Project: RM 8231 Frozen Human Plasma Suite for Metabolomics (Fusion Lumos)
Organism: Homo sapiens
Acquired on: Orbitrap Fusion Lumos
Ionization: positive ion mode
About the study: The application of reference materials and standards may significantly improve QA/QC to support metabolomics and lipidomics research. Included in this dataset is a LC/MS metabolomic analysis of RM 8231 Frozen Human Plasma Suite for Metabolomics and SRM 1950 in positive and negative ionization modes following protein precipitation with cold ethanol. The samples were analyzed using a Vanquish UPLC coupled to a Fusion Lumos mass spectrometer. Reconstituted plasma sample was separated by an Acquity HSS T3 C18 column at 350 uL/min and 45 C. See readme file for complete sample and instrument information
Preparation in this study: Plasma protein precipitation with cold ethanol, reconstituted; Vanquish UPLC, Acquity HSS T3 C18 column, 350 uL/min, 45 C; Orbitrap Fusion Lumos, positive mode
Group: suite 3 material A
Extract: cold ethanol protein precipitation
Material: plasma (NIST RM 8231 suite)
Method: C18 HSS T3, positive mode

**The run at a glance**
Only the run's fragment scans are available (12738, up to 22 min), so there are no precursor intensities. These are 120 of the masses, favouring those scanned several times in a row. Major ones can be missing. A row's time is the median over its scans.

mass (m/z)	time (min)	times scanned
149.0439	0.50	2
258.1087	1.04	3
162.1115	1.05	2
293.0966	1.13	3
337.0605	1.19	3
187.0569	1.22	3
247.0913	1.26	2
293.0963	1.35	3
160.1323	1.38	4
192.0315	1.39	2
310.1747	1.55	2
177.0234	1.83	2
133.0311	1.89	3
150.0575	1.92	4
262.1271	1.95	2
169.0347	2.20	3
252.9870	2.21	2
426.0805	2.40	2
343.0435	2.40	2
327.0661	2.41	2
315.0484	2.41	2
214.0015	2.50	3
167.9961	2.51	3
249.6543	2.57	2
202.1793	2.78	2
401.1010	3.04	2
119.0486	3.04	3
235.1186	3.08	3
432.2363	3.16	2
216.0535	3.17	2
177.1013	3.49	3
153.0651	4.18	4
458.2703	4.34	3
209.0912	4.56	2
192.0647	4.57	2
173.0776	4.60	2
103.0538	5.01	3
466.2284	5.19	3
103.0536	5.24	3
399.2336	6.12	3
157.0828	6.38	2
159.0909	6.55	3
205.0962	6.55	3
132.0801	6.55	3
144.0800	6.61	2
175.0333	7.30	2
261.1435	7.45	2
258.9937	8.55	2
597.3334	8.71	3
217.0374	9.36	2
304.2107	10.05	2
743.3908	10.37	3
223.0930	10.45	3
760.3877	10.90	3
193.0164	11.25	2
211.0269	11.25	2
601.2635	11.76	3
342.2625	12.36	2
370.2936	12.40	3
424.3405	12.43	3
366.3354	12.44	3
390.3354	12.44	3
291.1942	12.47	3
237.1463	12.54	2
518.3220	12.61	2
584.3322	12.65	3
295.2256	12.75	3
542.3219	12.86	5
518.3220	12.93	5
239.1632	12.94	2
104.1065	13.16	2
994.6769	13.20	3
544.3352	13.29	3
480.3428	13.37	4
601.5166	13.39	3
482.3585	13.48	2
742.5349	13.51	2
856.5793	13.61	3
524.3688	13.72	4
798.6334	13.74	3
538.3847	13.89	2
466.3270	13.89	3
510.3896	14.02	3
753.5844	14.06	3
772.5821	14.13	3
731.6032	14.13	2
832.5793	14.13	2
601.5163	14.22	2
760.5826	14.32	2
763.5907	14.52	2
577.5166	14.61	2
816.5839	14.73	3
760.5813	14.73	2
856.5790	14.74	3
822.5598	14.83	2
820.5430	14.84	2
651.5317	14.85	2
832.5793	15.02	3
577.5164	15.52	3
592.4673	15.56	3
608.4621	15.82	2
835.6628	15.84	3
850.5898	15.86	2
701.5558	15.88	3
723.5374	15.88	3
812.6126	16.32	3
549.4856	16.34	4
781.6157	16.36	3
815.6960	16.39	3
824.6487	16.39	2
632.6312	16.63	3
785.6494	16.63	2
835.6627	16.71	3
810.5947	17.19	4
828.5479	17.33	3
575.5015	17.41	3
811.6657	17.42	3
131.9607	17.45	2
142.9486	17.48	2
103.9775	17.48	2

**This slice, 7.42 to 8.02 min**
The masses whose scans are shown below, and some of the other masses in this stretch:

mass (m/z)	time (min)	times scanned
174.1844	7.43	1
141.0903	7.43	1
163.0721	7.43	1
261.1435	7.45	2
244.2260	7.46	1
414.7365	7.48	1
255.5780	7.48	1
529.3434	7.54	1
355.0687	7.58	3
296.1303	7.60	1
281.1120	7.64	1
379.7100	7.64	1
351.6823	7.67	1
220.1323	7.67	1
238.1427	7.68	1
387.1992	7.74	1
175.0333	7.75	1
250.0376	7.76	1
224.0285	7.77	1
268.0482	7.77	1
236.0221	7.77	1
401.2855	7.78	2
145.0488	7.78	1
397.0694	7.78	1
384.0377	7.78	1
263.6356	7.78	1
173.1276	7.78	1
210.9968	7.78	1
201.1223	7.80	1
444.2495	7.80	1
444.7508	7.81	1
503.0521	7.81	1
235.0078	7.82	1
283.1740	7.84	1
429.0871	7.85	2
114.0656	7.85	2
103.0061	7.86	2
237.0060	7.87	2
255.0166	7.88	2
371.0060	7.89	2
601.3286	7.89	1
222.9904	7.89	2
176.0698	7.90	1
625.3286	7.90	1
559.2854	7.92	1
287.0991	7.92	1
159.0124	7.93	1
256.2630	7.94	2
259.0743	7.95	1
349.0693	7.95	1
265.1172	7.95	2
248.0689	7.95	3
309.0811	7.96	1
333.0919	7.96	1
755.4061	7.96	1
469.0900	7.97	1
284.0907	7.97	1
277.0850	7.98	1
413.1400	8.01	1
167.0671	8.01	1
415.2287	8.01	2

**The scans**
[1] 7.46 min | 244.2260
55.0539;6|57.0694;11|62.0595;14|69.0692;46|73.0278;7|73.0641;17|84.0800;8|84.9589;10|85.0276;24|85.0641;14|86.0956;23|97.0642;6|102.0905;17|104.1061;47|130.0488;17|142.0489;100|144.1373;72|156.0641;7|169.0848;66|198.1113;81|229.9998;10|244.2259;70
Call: C14H30NO2+; most likely C14H29NO2 as [M+H]+. No structure assigned.
Peak assignments:
  244.2259 C14H30NO2+ (precursor)
  144.1373 C8H18NO+
  104.1061 C5H14NO+
  102.0905 C5H12NO+
  97.0642 C6H9O+
  86.0956 C5H12N+
  85.0641 C5H9O+
  85.0276 C4H5O2+
  84.0800 C5H10N+
  73.0641 C4H9O+
  73.0278 C3H5O2+
  69.0692 C5H9+
  62.0595 C2H8NO+
  57.0694 C4H9+
  55.0539 C4H7+

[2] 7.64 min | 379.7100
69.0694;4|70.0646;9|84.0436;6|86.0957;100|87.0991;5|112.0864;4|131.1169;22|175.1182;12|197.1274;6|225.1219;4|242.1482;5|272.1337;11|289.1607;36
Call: By mass alone: 131.1169 C6H15N2O+, 86.0957 C5H12N+, 84.0436 C4H6NO+, 70.0646 C4H8N+. Commonly read as 86.0957 (leucine or isoleucine immonium), though other structures fit.

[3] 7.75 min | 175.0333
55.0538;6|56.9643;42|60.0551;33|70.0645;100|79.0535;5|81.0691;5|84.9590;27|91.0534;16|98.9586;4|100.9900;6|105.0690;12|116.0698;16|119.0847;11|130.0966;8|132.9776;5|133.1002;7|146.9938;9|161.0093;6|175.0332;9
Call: Unknown.

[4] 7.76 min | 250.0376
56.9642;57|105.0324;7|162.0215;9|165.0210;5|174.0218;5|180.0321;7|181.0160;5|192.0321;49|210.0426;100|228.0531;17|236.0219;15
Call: Probably not a sample metabolite as such: calcium adduct ion, CaC10H12NO4+.

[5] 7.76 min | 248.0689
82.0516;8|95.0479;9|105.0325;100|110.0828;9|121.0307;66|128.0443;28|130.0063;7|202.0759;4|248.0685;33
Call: [M+H]+ of C8H13N3O4S, probably tinidazole, CCS(=O)(=O)CCn1c([N+](=O)[O-])cnc1C. Likely class: Azoles.
Chance of each structure for C8H13N3O4S [M+H]+:
  tinidazole, CCS(=O)(=O)CCn1c([N+](=O)[O-])cnc1C (0.86)
  something else (0.14)
Peak assignments:
  248.0685 C8H14N3O4S+ (precursor)
  130.0063 C3H4N3OS+
  128.0443 C4H6N3O2+ from *n1c([N+](=O)[O-])cnc1C
  121.0307 C4H9O2S+ from *CCS(=O)(=O)CC
  105.0325 C7H5O+
  95.0479 C6H7O+

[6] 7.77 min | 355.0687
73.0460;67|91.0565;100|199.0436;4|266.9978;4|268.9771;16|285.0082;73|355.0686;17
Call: Reads as siloxane background ion.

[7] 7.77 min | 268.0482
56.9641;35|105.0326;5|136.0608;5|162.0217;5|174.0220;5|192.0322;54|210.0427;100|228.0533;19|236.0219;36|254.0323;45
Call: Probably not a sample metabolite as such: calcium adduct ion, CaC10H14NO5+.

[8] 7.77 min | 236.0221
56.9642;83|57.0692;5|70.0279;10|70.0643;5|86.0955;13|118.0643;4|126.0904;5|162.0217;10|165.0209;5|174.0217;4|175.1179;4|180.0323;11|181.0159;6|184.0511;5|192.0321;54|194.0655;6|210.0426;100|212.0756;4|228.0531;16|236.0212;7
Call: Probably not a sample metabolite as such: calcium adduct ion, CaC9H10NO4+.

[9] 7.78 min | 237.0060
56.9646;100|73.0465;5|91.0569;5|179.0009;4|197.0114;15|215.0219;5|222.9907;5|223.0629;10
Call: Probably not a sample metabolite as such: calcium adduct ion, CaC9H9O5+. This scan alone may not settle the call.

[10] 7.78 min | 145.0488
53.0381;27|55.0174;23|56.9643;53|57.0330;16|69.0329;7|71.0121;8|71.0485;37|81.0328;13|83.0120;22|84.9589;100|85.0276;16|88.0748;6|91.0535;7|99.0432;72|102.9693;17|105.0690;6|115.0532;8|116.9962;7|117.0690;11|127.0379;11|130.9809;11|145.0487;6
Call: Ion formula C6H9O4+; adduct and structure open. May be an in-source fragment.
Peak assignments:
  145.0487 C6H9O4+ (precursor)
  127.0379 C6H7O3+ (H2O lost)
  99.0432 C5H7O2+ (CH2O2 lost)
  85.0276 C4H5O2+ (C2H4O2 lost)
  83.0120 C4H3O2+ (C2H6O2 lost)
  81.0328 C5H5O+ (CH2O2 + H2O lost)
  71.0485 C4H7O+ (C2H2O3 lost)
  71.0121 C3H3O2+ (C3H6O2 lost)
  69.0329 C4H5O+ (C2H4O3 lost)
  57.0330 C3H5O+ (C3H4O3 lost)
  55.0174 C3H3O+ (C3H6O3 lost)
  53.0381 C4H5+ (C2H4O4 lost)

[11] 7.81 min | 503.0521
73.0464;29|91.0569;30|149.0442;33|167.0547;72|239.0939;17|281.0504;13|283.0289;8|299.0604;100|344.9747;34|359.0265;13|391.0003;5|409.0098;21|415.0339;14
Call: By mass alone: 167.0547 C6H7N4O2+, 149.0442 C6H5N4O+.

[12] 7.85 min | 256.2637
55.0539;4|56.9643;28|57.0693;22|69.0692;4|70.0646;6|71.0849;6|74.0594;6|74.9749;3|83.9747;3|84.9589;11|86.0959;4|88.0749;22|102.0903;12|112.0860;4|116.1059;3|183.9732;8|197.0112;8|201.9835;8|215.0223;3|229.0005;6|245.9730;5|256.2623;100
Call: By mass alone: 116.1059 C6H14NO+, 102.0903 C5H12NO+, 88.0749 C4H10NO+, 86.0959 C5H12N+, 74.0594 C3H8NO+, 71.0849 C5H11+, 70.0646 C4H8N+, 69.0692 C5H9+, 57.0693 C4H9+, 55.0539 C4H7+. Commonly read as 70.0646 (proline immonium), though other structures fit.

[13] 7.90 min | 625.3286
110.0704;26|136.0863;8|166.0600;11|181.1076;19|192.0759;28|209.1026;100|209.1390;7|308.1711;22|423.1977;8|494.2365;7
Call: [M+H]+ of C27H44N8O9; a weak lead is CCC(C)C(NC(=O)C(CC(=O)O)NC(=O)C(NC(=O)C(C)NC(=O)C(Cc1cnc[nH]1)NC(=O)C(C)N)C(C)C)C(=O)O or something close to it. Likely class: Polypeptides.
Peak assignments:
  494.2365 C26H32N5O5+
  209.1026 C9H13N4O2+
  192.0759 C9H10N3O2+
  181.1076 C8H13N4O+
  166.0600 C7H8N3O2+
  136.0863 C7H10N3+
  110.0704 C5H8N3+

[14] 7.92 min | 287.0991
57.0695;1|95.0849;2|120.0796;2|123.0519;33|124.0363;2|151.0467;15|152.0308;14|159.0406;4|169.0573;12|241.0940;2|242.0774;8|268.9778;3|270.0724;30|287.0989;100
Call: [M+Na]+ of C13H16N2O4. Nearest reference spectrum Phenylacetylglutamine, NC(=O)CCC(NC(=O)Cc1ccccc1)C(=O)O; the fit is partial, so an isomer is as likely. (Organic acids and derivatives > Carboxylic acids and derivatives).
Peak assignments:
  287.0989 C13H16N2NaO4+ (precursor)
  270.0724 C13H13NNaO4+ (NH3 lost)
  169.0573 C5H10N2NaO3+
  152.0308 C5H7NNaO3+
  151.0467 C5H8N2NaO2+
  123.0519 C4H8N2NaO+

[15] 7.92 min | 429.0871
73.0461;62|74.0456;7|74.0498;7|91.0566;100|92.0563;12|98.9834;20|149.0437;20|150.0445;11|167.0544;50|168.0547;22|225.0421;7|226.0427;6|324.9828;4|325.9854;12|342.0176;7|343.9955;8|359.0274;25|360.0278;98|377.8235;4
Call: Reads as siloxane background ion. This scan alone may not settle the call.

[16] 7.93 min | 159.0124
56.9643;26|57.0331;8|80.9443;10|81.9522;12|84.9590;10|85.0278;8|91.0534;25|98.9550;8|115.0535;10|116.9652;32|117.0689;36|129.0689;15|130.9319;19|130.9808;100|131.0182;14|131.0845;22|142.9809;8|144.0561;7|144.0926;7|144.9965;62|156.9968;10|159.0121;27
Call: Neutral losses: CO to 131.0182, C2H4 to 130.9808, C3H6 to 116.9652. By mass alone: 85.0278 C4H5O2+, 57.0331 C3H5O+.

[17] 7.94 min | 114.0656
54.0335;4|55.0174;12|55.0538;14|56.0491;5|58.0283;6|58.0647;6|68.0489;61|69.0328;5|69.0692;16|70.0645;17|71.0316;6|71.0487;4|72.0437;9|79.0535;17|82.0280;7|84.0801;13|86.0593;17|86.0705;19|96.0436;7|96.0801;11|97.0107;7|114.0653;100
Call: C4H8N3O+; most likely C4H7N3O as [M+H]+. No structure assigned.

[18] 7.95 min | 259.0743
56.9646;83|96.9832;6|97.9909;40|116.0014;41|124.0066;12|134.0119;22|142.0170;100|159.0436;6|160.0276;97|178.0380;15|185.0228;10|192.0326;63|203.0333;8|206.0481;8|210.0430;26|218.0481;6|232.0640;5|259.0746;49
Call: Probably not a sample metabolite as such: calcium adduct ion, CaC12H15N2O2+.

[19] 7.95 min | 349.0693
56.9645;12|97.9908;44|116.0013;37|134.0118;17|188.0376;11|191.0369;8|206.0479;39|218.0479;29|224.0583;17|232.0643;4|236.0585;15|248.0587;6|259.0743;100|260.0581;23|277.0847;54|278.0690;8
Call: Probably not a sample metabolite as such: calcium adduct ion, CaC14H17N2O6+.

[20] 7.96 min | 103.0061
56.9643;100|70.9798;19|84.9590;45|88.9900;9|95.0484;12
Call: Reads as inorganic or metal-containing ion.

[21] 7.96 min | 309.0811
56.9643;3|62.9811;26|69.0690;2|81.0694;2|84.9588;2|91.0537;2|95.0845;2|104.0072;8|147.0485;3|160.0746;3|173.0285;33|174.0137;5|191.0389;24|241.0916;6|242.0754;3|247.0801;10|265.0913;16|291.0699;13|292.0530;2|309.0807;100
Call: Elutes with scan 14, and together they fit one molecule, C13H16N2O4, as [M+Na]+ there and [M+2Na-H]+ here. Without that clue: Neutral losses: H2O to 291.0699, CO2 to 265.0913. By mass alone: 95.0845 C7H11+, 91.0537 C7H7+, 81.0694 C6H9+, 69.0690 C5H9+.

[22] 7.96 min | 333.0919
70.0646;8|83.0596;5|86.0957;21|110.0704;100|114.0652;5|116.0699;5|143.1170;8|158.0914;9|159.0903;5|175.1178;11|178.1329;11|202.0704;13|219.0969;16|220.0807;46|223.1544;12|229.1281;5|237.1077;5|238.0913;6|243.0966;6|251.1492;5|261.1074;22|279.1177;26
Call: By mass alone: 158.0914 C6H12N3O2+, 143.1170 C7H15N2O+, 116.0699 C5H10NO2+, 114.0652 C4H8N3O+, 110.0704 C5H8N3+, 86.0957 C5H12N+, 83.0596 C4H7N2+, 70.0646 C4H8N+. Commonly read as 110.0704 (histidine immonium), 86.0957 (leucine or isoleucine immonium), though other structures fit.

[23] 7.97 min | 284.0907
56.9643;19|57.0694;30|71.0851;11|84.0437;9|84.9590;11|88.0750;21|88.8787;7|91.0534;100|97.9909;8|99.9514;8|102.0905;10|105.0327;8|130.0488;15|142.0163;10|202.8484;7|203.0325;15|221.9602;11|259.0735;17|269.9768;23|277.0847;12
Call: Tentative formulas, best first: C16H14NO4+ 0.56. Under C16H14NO4+: assigned product ions: 203.0325 C11H7O4+, 130.0488 C5H8NO3+, 105.0327 C7H5O+, 91.0534 C7H7+, 84.0437 C4H6NO+.

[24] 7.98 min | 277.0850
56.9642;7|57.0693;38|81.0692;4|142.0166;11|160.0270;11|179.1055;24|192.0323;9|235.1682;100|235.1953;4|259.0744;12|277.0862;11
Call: Probably not a sample metabolite as such: calcium adduct ion, CaC12H17N2O3+.

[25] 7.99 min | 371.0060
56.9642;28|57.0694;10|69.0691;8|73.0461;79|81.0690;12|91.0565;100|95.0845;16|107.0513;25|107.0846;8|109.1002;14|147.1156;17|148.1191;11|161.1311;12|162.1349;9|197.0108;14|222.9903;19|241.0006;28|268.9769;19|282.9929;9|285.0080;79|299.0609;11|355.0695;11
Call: By mass alone: 161.1311 C12H17+, 147.1156 C11H15+, 109.1002 C8H13+, 107.0846 C8H11+, 95.0845 C7H11+, 81.0690 C6H9+, 69.0691 C5H9+, 57.0694 C4H9+.

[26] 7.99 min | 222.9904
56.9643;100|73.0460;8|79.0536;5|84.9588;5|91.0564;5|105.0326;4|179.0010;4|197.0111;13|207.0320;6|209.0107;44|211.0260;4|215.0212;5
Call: Probably not a sample metabolite as such: calcium adduct ion, CaC8H7O5+.

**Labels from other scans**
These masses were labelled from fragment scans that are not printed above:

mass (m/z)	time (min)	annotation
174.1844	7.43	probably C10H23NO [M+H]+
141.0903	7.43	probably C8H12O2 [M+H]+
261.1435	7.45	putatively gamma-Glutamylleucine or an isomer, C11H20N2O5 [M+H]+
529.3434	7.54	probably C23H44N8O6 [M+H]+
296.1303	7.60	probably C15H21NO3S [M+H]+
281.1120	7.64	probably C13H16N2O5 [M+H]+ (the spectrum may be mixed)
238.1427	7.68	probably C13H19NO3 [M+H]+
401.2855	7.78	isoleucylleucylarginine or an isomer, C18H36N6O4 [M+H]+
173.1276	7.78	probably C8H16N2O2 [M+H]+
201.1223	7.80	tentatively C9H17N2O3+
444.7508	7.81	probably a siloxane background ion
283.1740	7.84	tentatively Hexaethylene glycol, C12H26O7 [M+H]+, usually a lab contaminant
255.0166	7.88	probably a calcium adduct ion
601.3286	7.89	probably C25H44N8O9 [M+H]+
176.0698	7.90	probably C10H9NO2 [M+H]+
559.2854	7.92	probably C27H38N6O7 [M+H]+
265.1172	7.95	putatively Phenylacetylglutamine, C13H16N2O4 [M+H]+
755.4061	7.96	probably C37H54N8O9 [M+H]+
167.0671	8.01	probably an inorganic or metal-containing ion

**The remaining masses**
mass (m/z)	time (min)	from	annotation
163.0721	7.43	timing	probably [M+Na]+ of the molecule that gives 141.0903 (C8H12O2)
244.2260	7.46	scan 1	probably C14H29NO2 [M+H]+
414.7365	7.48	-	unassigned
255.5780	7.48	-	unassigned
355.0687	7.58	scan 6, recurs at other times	probably a siloxane background ion (perhaps background, or a peak's tail)
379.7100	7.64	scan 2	unassigned
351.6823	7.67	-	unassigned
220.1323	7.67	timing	probably [M+H-H2O]+ of the molecule that gives 238.1427 (C13H19NO3)
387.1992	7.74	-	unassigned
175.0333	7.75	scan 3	unassigned
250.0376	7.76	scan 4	probably a calcium adduct ion
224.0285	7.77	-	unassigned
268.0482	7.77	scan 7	probably a calcium adduct ion
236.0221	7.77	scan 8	probably a calcium adduct ion
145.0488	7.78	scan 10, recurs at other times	C6H9O4+ (perhaps background, or a peak's tail)
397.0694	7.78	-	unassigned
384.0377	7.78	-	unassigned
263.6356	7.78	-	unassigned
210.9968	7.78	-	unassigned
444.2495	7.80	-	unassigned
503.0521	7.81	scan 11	unassigned
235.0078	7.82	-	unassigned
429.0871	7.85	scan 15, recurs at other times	probably a siloxane background ion (perhaps background, or a peak's tail)
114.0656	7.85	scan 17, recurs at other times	probably C4H7N3O [M+H]+ (perhaps background, or a peak's tail)
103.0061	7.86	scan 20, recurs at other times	probably an inorganic or metal-containing ion (perhaps background, or a peak's tail)
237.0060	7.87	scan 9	probably a calcium adduct ion
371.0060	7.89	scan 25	unassigned
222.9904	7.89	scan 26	probably a calcium adduct ion
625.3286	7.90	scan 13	tentatively CCC(C)C(NC(=O)C(CC(=O)O)NC(=O)C(NC(=O)C(C)NC(=O)C(Cc1cnc[nH]1)NC(=O)C(C)N)C(C)C)C(=O)O or an isomer, C27H44N8O9 [M+H]+
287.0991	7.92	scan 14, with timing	probably [M+Na]+ of the molecule that gives 265.1172 (putatively Phenylacetylglutamine)
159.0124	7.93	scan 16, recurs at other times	unassigned (perhaps background, or a peak's tail)
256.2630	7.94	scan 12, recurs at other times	unassigned (perhaps background, or a peak's tail)
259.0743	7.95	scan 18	probably a calcium adduct ion
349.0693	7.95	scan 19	probably a calcium adduct ion
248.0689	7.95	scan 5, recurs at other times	likely tinidazole, C8H13N3O4S [M+H]+ (perhaps background, or a peak's tail)
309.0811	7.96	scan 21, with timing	probably [M+2Na-H]+ of the molecule that gives 265.1172 (putatively Phenylacetylglutamine)
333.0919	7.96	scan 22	unassigned
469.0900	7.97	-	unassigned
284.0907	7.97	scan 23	unassigned
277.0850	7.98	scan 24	probably a calcium adduct ion
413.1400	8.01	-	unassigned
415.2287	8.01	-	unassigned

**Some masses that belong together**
- At 7.43 min, 2 masses probably come from one molecule, C8H12O2: 141.0903 [M+H]+ and 163.0721 [M+Na]+.
- At 7.68 min, 2 masses probably come from one molecule, C13H19NO3: 238.1427 [M+H]+ and 220.1323 [M+H-H2O]+.
- At 7.95 min, 3 masses probably come from one molecule, putatively Phenylacetylglutamine (C13H16N2O4): 265.1172 [M+H]+, 287.0991 [M+Na]+ and 309.0811 [M+2Na-H]+.